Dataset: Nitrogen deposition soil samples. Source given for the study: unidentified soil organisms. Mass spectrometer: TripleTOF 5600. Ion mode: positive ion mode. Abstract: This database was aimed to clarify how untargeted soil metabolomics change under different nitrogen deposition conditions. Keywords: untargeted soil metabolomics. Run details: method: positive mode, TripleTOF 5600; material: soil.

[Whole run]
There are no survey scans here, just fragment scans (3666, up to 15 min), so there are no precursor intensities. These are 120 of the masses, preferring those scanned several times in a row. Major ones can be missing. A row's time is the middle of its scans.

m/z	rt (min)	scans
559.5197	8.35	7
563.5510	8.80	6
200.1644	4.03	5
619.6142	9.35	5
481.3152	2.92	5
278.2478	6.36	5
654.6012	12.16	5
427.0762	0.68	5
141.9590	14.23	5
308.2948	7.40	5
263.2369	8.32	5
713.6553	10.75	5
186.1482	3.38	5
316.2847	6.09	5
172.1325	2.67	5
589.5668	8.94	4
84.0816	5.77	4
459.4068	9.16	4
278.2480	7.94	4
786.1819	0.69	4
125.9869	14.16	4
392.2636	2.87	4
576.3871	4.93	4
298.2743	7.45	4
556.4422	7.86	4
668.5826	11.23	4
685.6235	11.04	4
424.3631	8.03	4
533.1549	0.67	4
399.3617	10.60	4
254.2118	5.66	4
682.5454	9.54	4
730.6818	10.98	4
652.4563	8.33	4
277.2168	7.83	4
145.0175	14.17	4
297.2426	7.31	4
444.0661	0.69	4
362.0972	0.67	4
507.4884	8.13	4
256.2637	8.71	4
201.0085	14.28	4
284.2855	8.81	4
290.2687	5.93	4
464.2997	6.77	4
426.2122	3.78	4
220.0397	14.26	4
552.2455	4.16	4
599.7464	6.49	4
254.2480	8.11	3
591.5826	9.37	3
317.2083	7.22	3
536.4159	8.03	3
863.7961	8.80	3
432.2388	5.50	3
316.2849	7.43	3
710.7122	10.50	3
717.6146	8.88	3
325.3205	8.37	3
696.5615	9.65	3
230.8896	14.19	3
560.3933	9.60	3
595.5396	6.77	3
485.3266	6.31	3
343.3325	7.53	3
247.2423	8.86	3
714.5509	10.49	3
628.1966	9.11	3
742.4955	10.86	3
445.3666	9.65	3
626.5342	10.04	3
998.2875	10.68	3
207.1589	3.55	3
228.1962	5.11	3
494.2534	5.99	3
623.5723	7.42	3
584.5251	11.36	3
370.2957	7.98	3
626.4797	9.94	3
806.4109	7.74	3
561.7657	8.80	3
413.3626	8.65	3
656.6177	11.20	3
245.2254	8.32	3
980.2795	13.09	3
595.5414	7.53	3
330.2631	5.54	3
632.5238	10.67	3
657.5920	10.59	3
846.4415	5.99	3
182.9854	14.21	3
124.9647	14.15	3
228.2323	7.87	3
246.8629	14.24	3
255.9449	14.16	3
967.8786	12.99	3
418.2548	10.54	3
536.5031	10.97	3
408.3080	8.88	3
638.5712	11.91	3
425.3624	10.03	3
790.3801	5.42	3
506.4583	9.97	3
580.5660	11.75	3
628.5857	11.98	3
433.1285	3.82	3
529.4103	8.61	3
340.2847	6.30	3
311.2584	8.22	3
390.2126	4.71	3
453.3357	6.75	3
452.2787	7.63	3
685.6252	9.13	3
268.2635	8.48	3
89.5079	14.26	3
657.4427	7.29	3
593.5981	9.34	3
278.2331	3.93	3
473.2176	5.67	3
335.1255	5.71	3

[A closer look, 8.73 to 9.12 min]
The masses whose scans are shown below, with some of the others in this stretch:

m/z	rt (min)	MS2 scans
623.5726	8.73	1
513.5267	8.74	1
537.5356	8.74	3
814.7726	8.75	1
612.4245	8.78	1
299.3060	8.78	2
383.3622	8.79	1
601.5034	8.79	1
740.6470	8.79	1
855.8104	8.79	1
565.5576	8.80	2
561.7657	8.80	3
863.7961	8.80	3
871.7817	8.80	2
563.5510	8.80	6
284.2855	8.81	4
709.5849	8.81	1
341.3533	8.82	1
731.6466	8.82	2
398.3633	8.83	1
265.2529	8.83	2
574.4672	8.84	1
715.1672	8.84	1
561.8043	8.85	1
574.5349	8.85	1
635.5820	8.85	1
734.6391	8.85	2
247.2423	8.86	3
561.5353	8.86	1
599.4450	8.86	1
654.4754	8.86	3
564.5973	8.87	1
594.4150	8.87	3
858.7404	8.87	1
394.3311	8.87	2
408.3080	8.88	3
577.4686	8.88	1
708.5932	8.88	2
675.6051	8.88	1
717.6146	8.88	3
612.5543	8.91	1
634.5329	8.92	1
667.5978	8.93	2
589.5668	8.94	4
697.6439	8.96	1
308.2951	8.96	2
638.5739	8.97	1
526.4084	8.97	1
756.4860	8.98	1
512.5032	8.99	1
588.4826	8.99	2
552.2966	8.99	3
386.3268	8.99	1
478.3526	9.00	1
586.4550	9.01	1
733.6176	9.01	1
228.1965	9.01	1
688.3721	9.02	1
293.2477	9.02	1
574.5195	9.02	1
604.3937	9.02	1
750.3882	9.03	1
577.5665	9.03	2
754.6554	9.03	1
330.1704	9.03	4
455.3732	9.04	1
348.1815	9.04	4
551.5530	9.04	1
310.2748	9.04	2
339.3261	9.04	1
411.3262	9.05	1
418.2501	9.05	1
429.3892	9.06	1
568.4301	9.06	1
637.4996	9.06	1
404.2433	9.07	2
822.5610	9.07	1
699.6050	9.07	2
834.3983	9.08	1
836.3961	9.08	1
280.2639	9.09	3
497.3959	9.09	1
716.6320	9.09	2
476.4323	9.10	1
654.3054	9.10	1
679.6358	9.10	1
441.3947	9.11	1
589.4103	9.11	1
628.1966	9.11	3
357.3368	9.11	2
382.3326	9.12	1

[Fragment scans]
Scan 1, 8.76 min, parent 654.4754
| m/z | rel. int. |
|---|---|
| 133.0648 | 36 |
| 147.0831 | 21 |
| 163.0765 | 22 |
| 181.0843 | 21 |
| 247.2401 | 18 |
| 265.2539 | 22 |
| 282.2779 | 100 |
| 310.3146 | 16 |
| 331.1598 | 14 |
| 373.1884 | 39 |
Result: No confident formula. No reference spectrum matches.

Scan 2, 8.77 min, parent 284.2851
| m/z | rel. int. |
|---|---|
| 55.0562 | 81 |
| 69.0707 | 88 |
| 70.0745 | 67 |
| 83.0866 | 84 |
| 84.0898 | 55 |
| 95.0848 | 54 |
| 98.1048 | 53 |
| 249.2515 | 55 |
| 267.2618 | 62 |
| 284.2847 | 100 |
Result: Fragments with one fitting formula: 83.0866 C6H11+, 69.0707 C5H9+. No confident formula. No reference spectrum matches.

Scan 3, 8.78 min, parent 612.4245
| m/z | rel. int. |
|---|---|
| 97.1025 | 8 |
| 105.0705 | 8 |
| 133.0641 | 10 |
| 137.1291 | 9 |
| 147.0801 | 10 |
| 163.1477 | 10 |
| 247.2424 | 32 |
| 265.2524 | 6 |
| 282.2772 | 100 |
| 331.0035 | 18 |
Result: Fragments with one fitting formula: 163.1477 C12H19+, 105.0705 C8H9+. No confident formula. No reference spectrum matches.

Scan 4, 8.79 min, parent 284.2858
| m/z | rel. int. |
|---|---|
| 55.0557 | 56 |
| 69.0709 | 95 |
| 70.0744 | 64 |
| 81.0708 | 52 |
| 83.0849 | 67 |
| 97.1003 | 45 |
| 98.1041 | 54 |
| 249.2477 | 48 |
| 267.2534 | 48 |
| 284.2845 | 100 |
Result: Neutral losses: H2O + NH3 to 249.2477. Fragments with one fitting formula: 83.0849 C6H11+, 81.0708 C6H9+, 69.0709 C5H9+. No confident formula. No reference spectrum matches.

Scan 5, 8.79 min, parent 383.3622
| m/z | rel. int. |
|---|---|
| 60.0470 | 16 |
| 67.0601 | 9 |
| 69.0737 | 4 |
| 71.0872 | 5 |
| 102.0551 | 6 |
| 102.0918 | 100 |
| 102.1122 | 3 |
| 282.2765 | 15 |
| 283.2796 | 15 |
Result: Fragments with one fitting formula: 102.0551 C4H8NO2+. Ranked ion formulas (unconfirmed): C23H47N2O2+, score 0.18. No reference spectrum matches.

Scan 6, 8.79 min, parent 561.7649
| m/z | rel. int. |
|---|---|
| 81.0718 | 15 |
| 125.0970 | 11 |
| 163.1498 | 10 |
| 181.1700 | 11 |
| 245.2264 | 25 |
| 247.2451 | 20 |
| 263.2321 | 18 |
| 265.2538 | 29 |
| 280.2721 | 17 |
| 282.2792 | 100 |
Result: Fragments with one fitting formula: 125.0970 C8H13O+. No confident formula. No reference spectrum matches.

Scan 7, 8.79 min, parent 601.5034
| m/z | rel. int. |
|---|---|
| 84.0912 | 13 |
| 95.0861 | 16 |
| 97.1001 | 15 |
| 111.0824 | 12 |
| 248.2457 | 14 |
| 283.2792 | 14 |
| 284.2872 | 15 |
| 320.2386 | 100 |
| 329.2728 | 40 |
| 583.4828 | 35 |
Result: Fragments with one fitting formula: 97.1001 C7H13+, 95.0861 C7H11+. No confident formula. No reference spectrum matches.

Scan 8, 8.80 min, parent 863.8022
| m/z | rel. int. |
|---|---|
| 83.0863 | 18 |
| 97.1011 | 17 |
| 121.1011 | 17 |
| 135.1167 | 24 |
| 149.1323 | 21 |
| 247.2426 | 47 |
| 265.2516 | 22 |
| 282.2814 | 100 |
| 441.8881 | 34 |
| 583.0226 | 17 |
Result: Ion formula probably C55H107O6+. Much of the strong signal is not assigned to this ion.

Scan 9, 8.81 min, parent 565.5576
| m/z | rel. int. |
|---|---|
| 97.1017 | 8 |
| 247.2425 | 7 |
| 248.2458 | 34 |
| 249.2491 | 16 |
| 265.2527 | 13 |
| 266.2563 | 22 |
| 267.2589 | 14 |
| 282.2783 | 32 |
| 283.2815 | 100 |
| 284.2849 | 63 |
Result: Ion formula C36H71N2O2+; adduct and structure open. What was isolated is the M+2 isotope of that ion.

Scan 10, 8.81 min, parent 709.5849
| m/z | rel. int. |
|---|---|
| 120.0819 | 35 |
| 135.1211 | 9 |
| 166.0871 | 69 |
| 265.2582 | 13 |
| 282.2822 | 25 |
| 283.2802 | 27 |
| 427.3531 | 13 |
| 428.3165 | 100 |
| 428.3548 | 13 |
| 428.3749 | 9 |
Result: Fragments with one fitting formula: 120.0819 C8H10N+. Possible markers: 120.0819 (phenylalanine immonium). No confident formula. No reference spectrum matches.

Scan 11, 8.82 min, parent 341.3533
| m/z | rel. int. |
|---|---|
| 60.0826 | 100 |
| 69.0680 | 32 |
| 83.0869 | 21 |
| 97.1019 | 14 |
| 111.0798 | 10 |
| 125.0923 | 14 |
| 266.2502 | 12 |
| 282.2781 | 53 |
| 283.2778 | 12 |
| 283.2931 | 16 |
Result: Ion formula C21H45N2O+; adduct and structure open. This scan alone may not settle the call.

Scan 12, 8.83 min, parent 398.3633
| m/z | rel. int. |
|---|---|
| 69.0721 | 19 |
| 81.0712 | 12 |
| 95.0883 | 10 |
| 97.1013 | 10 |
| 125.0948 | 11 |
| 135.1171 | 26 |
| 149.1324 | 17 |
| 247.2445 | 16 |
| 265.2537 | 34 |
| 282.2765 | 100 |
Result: Fragments with one fitting formula: 149.1324 C11H17+, 135.1171 C10H15+, 97.1013 C7H13+. No confident formula. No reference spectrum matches.

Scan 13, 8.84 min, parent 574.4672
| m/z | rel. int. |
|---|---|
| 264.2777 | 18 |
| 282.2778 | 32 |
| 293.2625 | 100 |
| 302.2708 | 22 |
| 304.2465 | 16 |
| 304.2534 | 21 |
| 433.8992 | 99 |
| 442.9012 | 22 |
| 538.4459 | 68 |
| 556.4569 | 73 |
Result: Neutral losses: H2O to 556.4569, 2 H2O to 538.4459. No confident formula. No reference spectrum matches.

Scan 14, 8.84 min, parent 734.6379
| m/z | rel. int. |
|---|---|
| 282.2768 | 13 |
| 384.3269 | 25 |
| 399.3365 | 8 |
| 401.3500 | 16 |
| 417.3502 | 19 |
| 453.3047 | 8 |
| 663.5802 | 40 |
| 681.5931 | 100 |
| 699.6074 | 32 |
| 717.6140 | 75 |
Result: Ion formula probably C44H84N3O5+. Another ion of the same compound would help confirm this.
Assigned peaks:
717.6140 = C44H81N2O5+
699.6074 = C44H79N2O4+
681.5931 = C44H77N2O3+
663.5802 = C44H75N2O2+
417.3502 = C26H45N2O2+
399.3365 = C26H43N2O+
384.3269 = C26H42NO+

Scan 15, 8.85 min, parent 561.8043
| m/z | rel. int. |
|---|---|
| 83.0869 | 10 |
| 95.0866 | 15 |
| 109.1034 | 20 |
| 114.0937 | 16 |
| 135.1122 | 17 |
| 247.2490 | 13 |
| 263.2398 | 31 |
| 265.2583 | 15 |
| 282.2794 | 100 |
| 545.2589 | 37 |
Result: Fragments with one fitting formula: 135.1122 C5H15N2O2+, 95.0866 C7H11+. No confident formula. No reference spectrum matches.

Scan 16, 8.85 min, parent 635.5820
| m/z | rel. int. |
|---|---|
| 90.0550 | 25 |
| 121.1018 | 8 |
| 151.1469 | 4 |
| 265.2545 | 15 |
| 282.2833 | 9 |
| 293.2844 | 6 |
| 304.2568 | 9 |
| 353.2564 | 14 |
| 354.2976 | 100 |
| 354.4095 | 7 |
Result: Fragments with one fitting formula: 121.1018 C9H13+, 90.0550 C3H8NO2+. No confident formula. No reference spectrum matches.

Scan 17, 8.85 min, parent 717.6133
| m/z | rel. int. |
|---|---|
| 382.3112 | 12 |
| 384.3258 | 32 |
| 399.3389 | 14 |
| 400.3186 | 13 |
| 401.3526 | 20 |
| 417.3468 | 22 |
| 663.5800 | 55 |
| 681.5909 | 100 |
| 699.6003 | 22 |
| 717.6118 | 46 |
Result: Ion C44H81N2O5+, likely [M+H]+ of C44H80N2O5; structure open.
Assigned peaks:
717.6118 = precursor
699.6003 = C44H79N2O4+
681.5909 = C44H77N2O3+
663.5800 = C44H75N2O2+
417.3468 = C26H45N2O2+
401.3526 = C26H45N2O+
399.3389 = C26H43N2O+
384.3258 = C26H42NO+
382.3112 = C26H40NO+

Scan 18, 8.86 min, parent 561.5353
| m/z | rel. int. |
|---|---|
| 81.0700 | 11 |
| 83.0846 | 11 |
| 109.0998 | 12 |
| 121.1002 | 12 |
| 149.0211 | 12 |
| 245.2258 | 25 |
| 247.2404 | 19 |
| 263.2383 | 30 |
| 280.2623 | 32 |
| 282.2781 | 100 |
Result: Ranked ion formulas (unconfirmed): C36H69N2O2+, score 0.54. If C36H69N2O2+: fragment formulas: 282.2781 C18H36NO+, 280.2623 C18H34NO+, 263.2383 C18H31O+, 247.2404 C18H31+, 245.2258 C18H29+, 121.1002 C9H13+, 83.0846 C6H11+, 81.0700 C6H9+. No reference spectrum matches.

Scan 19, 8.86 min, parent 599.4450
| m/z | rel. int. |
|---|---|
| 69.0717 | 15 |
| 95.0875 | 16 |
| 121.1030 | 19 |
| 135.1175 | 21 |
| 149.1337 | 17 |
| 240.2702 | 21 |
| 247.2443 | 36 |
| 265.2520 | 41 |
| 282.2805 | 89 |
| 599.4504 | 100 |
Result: Ion formula probably C32H64NaO8+. Another ion of the same compound would help confirm this.

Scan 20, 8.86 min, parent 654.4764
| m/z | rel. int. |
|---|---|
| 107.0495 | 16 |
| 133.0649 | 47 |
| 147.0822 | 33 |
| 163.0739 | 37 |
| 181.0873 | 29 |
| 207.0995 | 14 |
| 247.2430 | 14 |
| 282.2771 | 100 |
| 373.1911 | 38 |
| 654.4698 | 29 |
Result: No confident formula. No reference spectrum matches.

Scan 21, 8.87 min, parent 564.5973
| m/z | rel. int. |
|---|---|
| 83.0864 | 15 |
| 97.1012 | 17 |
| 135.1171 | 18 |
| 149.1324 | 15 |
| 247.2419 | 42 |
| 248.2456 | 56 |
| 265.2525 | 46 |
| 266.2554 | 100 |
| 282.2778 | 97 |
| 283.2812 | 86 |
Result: Fragments with one fitting formula: 149.1324 C11H17+, 135.1171 C10H15+, 97.1012 C7H13+, 83.0864 C6H11+. No confident formula. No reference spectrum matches.

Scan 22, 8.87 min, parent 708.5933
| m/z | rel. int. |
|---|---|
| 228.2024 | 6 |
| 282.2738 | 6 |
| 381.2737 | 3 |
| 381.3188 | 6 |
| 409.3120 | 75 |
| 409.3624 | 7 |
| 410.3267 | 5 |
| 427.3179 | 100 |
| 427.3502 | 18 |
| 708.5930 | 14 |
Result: Ion formula probably C46H78NO4+.
Assigned peaks:
708.5930 = precursor
427.3179 = C28H43O3+
410.3267 = C24H44NO4+
409.3120 = C28H41O2+

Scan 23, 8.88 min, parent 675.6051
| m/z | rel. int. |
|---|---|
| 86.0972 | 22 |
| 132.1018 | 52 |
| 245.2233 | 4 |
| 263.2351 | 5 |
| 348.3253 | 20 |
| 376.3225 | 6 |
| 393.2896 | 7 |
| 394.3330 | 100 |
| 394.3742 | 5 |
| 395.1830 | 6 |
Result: Fragments with one fitting formula: 86.0972 C5H12N+. Possible markers: 86.0972 (leucine or isoleucine immonium). Ranked ion formulas (unconfirmed): C42H79N2O4+, score 0.30. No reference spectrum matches.

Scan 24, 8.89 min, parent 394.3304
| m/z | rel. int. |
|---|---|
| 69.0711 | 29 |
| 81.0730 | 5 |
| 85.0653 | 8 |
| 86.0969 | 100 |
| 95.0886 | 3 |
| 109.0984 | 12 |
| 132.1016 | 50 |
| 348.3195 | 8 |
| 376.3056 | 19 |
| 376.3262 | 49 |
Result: A weak lead: FA 18:2 amide of leucine, C24H43NO3, [M+H]+.
Assigned peaks:
132.1016 = C6H14NO2+
86.0969 = C5H12N+
85.0653 = C5H9O+
69.0711 = C5H9+

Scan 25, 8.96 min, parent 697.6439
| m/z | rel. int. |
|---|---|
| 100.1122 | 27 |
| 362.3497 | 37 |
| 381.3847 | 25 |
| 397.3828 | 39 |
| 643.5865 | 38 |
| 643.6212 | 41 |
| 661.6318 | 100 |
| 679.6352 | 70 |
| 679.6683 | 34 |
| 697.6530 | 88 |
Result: Neutral losses: H2O to 679.6352. Fragments with one fitting formula: 100.1122 C6H14N+. No confident formula. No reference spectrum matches.

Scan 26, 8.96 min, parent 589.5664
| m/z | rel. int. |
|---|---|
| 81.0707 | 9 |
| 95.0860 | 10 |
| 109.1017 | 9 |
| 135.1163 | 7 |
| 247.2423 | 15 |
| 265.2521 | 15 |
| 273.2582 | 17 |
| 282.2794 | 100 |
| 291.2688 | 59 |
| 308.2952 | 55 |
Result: Ion C38H73N2O2+, likely [M+H]+ of C38H72N2O2; structure open.
Assigned peaks:
308.2952 = C20H38NO+
291.2688 = C20H35O+
282.2794 = C18H36NO+
273.2582 = C20H33+
265.2521 = C18H33O+
247.2423 = C18H31+
135.1163 = C10H15+
109.1017 = C8H13+
95.0860 = C7H11+
81.0707 = C6H9+

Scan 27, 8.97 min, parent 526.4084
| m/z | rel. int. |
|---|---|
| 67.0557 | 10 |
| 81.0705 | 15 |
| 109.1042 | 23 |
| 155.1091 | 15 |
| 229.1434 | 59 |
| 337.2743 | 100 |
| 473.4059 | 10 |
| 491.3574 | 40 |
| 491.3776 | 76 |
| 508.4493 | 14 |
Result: Ion formula probably C30H56NO6+.
Assigned peaks:
337.2743 = C21H37O3+
229.1434 = C12H21O4+
81.0705 = C6H9+

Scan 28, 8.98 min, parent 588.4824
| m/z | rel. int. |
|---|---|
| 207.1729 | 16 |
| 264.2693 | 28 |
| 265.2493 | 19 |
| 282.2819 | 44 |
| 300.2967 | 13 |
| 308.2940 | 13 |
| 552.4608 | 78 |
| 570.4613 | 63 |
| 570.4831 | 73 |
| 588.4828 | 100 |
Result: Ion formula C33H66NO7+; adduct and structure open. This scan alone may not settle the call.

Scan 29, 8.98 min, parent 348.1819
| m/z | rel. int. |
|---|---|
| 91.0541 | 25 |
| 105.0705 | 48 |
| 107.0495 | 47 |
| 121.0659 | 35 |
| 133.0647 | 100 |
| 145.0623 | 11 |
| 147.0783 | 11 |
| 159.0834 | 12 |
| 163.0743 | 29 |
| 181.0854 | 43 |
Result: Ion C19H26NO5+, likely [M+NH4]+ of C19H22O5; structure open.
Assigned peaks:
181.0854 = C10H13O3+
163.0743 = C10H11O2+
133.0647 = C9H9O+
121.0659 = C8H9O+
107.0495 = C7H7O+
105.0705 = C8H9+
91.0541 = C7H7+
Structure candidates for C19H22O5 [M+NH4]+, most likely first:
OCC(O)COc1ccc(Cc2ccc(OCC3CO3)cc2)cc1, p=0.13
OCC(O)COc1ccccc1Cc1ccccc1OCC1CO1, p=0.06
OCC(O)COc1ccccc1Cc1ccc(OCC2CO2)cc1, p=0.05
not listed, p=0.76

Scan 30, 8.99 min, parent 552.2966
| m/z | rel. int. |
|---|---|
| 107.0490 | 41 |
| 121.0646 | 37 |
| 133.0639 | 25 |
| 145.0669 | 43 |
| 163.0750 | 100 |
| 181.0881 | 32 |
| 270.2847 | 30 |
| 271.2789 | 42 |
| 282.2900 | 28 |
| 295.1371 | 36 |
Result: Ion formula probably C32H42NO7+. This scan alone may not settle the call.
Assigned peaks:
295.1371 = C22H17N+•
181.0881 = C13H11N+•
163.0750 = C10H11O2+
133.0639 = C9H9O+
121.0646 = C8H9O+
107.0490 = C7H7O+

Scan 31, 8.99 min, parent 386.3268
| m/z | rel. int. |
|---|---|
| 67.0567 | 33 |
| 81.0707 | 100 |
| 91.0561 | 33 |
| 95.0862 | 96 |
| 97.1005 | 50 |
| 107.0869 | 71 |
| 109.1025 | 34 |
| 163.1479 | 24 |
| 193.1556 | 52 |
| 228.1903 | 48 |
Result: Ion formula probably C22H44NO4+.

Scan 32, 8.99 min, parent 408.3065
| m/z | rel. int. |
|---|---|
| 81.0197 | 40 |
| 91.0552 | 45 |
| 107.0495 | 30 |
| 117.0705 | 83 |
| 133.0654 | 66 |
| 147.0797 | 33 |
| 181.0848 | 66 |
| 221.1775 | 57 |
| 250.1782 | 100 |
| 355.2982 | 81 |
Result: Ion C22H43NNaO4+, likely [M+Na]+ of C22H43NO4; structure open. Another ion of the same compound would help confirm this.
Assigned peaks:
250.1782 = C13H25NNaO2+
221.1775 = C14H23NO+•
147.0797 = C10H11O+
133.0654 = C9H9O+
117.0705 = C9H9+
107.0495 = C7H7O+
91.0552 = C7H7+

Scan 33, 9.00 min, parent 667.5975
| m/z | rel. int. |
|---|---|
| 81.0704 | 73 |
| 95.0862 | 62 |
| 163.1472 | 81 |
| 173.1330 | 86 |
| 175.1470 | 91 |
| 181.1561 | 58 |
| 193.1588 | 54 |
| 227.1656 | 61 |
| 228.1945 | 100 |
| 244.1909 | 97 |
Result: Fragments with one fitting formula: 173.1330 C13H17+, 95.0862 C7H11+, 81.0704 C6H9+. No confident formula. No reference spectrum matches.

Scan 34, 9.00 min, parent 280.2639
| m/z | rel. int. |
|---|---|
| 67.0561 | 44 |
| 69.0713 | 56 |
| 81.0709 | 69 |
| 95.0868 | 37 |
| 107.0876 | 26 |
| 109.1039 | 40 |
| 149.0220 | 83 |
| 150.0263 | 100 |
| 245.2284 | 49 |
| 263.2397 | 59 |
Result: Ion formula C18H34NO+; adduct and structure open. This scan alone may not settle the call.

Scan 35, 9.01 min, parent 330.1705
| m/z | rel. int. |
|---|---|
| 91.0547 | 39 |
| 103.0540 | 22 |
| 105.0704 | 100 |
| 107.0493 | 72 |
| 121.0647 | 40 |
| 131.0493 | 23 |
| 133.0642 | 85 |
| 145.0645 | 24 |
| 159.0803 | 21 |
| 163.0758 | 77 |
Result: Tentatively c1cc(OCC2CO2)ccc1Cc1ccc(OCC2CO2)cc1 or a related isomer (C19H20O4, [M+NH4]+). Class: Benzene and substituted derivatives.
Assigned peaks:
163.0758 = C10H11O2+
159.0803 = C11H11O+
145.0645 = C10H9O+
133.0642 = C9H9O+
131.0493 = C9H7O+
121.0647 = C8H9O+
107.0493 = C7H7O+
105.0704 = C8H9+
103.0540 = C8H7+
91.0547 = C7H7+
Structure candidates for C19H20O4 [M+NH4]+, most likely first:
c1cc(OCC2CO2)ccc1Cc1ccc(OCC2CO2)cc1, p=0.30
c1ccc(OCC2CO2)c(Cc2ccccc2OCC2CO2)c1, p=0.12
c1ccc(OCC2CO2)c(Cc2ccc(OCC3CO3)cc2)c1, p=0.07
not listed, p=0.51

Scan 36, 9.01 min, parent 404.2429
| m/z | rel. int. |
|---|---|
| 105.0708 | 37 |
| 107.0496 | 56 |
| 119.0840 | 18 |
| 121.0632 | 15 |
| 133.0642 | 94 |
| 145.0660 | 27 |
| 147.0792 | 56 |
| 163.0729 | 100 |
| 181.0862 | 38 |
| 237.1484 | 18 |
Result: Ion formula C23H34NO5+; adduct and structure open.
Assigned peaks:
237.1484 = C14H21O3+
181.0862 = C10H13O3+
147.0792 = C10H11O+
145.0660 = C10H9O+
133.0642 = C9H9O+
107.0496 = C7H7O+
105.0708 = C8H9+
Structure candidates for C23H30O5 [M+NH4]+, most likely first:
CCCCOCC(O)COc1ccc(Cc2ccc(OCC3CO3)cc2)cc1 (in silico), p=0.12
not listed, p=0.88

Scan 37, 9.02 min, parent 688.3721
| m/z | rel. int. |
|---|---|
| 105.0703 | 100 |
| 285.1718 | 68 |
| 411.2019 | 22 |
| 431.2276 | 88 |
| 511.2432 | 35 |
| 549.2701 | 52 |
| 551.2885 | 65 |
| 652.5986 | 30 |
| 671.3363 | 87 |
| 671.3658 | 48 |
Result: Fragments with one fitting formula: 105.0703 C8H9+. No confident formula. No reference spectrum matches.

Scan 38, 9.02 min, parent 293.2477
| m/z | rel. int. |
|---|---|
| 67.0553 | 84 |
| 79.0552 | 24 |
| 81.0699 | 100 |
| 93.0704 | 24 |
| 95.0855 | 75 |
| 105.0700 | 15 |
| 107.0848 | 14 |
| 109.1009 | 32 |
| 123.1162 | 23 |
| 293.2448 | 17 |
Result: A weak lead: FA 18:3 methyl ester, C19H32O2, [M+H]+.
Assigned peaks:
293.2448 = precursor
123.1162 = C9H15+
109.1009 = C8H13+
107.0848 = C8H11+
105.0700 = C8H9+
95.0855 = C7H11+
93.0704 = C7H9+
81.0699 = C6H9+
79.0552 = C6H7+
67.0553 = C5H7+

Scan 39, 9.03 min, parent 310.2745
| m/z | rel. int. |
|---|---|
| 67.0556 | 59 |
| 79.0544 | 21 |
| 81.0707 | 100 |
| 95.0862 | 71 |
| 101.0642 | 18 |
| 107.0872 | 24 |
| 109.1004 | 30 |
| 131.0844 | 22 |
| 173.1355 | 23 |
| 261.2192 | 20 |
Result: Appears at about the same time as scan 38, and together they fit one molecule, C19H32O2, as [M+H]+ there and [M+NH4]+ here. So this ion is probably C19H36NO2+.
Assigned peaks:
131.0844 = C10H11+
109.1004 = C8H13+
95.0862 = C7H11+
81.0707 = C6H9+
79.0544 = C6H7+

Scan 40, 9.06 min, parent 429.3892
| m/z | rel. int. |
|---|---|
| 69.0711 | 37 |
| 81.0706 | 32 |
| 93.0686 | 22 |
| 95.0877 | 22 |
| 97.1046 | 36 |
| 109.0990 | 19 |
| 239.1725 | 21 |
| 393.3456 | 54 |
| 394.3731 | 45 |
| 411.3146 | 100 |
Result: Fragments with one fitting formula: 81.0706 C6H9+. No confident formula. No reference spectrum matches.

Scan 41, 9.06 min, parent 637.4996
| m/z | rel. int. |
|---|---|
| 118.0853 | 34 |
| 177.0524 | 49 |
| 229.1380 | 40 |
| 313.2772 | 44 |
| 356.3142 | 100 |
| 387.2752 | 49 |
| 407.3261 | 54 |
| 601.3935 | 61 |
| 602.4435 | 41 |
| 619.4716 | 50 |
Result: Fragments with one fitting formula: 118.0853 C5H12NO2+. No confident formula. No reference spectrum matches.

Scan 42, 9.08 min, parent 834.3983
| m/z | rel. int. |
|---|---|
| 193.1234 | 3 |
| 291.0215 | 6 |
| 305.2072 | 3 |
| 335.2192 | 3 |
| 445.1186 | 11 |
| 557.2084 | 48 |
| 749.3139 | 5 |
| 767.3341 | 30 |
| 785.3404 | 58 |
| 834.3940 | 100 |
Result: Ion formula probably C41H66Cl2NO12+.
Assigned peaks:
834.3940 = precursor
785.3404 = C40H59Cl2O11+
767.3341 = C40H57Cl2O10+
335.2192 = C20H31O4+
193.1234 = C12H17O2+
Structure candidates for C41H62Cl2O12 [M+NH4]+, most likely first:
COC1CC(CC2OC(C(C)C(=O)O)C(C)CC2C)OC2(OC(C)(C3CCC(C)(C(O)C(OC)C(C)OC(=O)c4c(C)c(Cl)cc(Cl)c4O)O3)CC2C)C1C, p=0.19
not listed, p=0.81

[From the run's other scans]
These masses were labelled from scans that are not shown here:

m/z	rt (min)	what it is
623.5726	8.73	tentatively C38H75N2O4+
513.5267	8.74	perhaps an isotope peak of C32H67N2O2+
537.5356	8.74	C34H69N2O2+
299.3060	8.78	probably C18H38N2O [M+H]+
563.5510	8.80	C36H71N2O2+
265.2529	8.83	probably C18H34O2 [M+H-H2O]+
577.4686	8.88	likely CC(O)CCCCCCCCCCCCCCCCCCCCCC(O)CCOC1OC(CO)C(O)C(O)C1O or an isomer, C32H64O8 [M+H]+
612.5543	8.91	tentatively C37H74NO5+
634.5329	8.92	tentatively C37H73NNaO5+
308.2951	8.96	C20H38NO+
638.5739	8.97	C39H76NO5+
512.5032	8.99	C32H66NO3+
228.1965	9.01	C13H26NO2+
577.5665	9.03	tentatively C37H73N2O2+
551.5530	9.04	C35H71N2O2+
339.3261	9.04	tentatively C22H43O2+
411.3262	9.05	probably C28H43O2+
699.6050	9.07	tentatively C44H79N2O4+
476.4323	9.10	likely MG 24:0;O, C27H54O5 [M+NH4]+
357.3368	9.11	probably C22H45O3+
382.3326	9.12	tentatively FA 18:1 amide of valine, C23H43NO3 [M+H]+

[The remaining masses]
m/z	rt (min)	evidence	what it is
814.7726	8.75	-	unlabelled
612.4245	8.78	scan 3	unlabelled
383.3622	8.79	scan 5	unlabelled
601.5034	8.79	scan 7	unlabelled
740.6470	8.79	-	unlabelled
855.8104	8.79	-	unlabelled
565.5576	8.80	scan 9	perhaps an isotope peak of C36H71N2O2+
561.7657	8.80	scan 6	unlabelled
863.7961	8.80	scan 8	tentatively C55H107O6+ (the spectrum may be mixed)
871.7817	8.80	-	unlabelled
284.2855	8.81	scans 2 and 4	unlabelled
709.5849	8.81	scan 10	unlabelled
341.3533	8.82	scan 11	probably C21H45N2O+
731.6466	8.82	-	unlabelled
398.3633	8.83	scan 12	unlabelled
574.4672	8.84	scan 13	unlabelled
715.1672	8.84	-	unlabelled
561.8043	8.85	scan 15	unlabelled
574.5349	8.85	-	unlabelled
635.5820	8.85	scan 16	unlabelled
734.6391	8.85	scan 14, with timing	probably [M+NH4]+ of the molecule that gives 717.6146 (C44H80N2O5)
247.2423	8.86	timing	probably [M+H-2H2O]+ of the molecule that gives 265.2529 (C18H34O2)
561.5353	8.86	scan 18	unlabelled
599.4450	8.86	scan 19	tentatively C32H64NaO8+
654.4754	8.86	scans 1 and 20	unlabelled
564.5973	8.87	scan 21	unlabelled
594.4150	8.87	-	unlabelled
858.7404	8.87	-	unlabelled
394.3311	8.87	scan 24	tentatively FA 18:2 amide of leucine, C24H43NO3 [M+H]+
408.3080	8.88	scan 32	probably C22H43NO4 [M+Na]+
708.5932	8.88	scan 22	tentatively C46H78NO4+
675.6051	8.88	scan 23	unlabelled
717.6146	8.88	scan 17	probably C44H80N2O5 [M+H]+
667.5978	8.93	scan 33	unlabelled
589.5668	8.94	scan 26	probably C38H72N2O2 [M+H]+
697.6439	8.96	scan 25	unlabelled
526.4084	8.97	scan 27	tentatively C30H56NO6+
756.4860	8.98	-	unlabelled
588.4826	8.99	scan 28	probably C33H66NO7+
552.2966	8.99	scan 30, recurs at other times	tentatively C32H42NO7+ (perhaps background, or a peak's tail)
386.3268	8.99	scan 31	tentatively C22H44NO4+
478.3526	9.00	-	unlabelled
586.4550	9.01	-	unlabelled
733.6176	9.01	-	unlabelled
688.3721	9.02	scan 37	unlabelled
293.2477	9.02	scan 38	tentatively FA 18:3 methyl ester, C19H32O2 [M+H]+
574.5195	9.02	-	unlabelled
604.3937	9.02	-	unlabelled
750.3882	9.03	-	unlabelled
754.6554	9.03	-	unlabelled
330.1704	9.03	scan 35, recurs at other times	tentatively c1cc(OCC2CO2)ccc1Cc1ccc(OCC2CO2)cc1 or an isomer, C19H20O4 [M+NH4]+, usually a lab contaminant (perhaps background, or a peak's tail)
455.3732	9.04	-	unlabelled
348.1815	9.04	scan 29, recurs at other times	probably C19H22O5 [M+NH4]+ (perhaps background, or a peak's tail)
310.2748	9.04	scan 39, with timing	probably [M+NH4]+ of the molecule that gives 293.2477 (tentatively FA 18:3 methyl ester)
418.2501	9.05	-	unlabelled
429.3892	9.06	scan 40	unlabelled
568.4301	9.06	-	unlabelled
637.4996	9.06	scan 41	unlabelled
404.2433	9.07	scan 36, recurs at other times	C23H34NO5+ (perhaps background, or a peak's tail)
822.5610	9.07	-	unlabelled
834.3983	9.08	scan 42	tentatively C41H66Cl2NO12+
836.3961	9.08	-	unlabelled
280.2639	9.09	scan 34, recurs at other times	probably C18H34NO+ (perhaps background, or a peak's tail)
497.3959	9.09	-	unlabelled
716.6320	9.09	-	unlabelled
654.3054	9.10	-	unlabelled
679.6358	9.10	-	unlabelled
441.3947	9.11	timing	probably [M+H-H2O]+ of the molecule that gives 476.4323 (likely MG 24:0;O)
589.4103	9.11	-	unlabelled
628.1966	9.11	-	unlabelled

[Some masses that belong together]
- At 8.83 min, 2 masses probably come from one molecule, C18H34O2: 265.2529 [M+H-H2O]+ and 247.2423 [M+H-2H2O]+.
- At 8.88 min, 2 masses probably come from one molecule, C44H80N2O5: 717.6146 [M+H]+ and 734.6391 [M+NH4]+.
- At 9.02 min, 2 masses probably come from one molecule, tentatively FA 18:3 methyl ester (C19H32O2): 293.2477 [M+H]+ and 310.2748 [M+NH4]+.
- At 9.10 min, 2 masses probably come from one molecule, likely MG 24:0;O (C27H54O5): 476.4323 [M+NH4]+ and 441.3947 [M+H-H2O]+.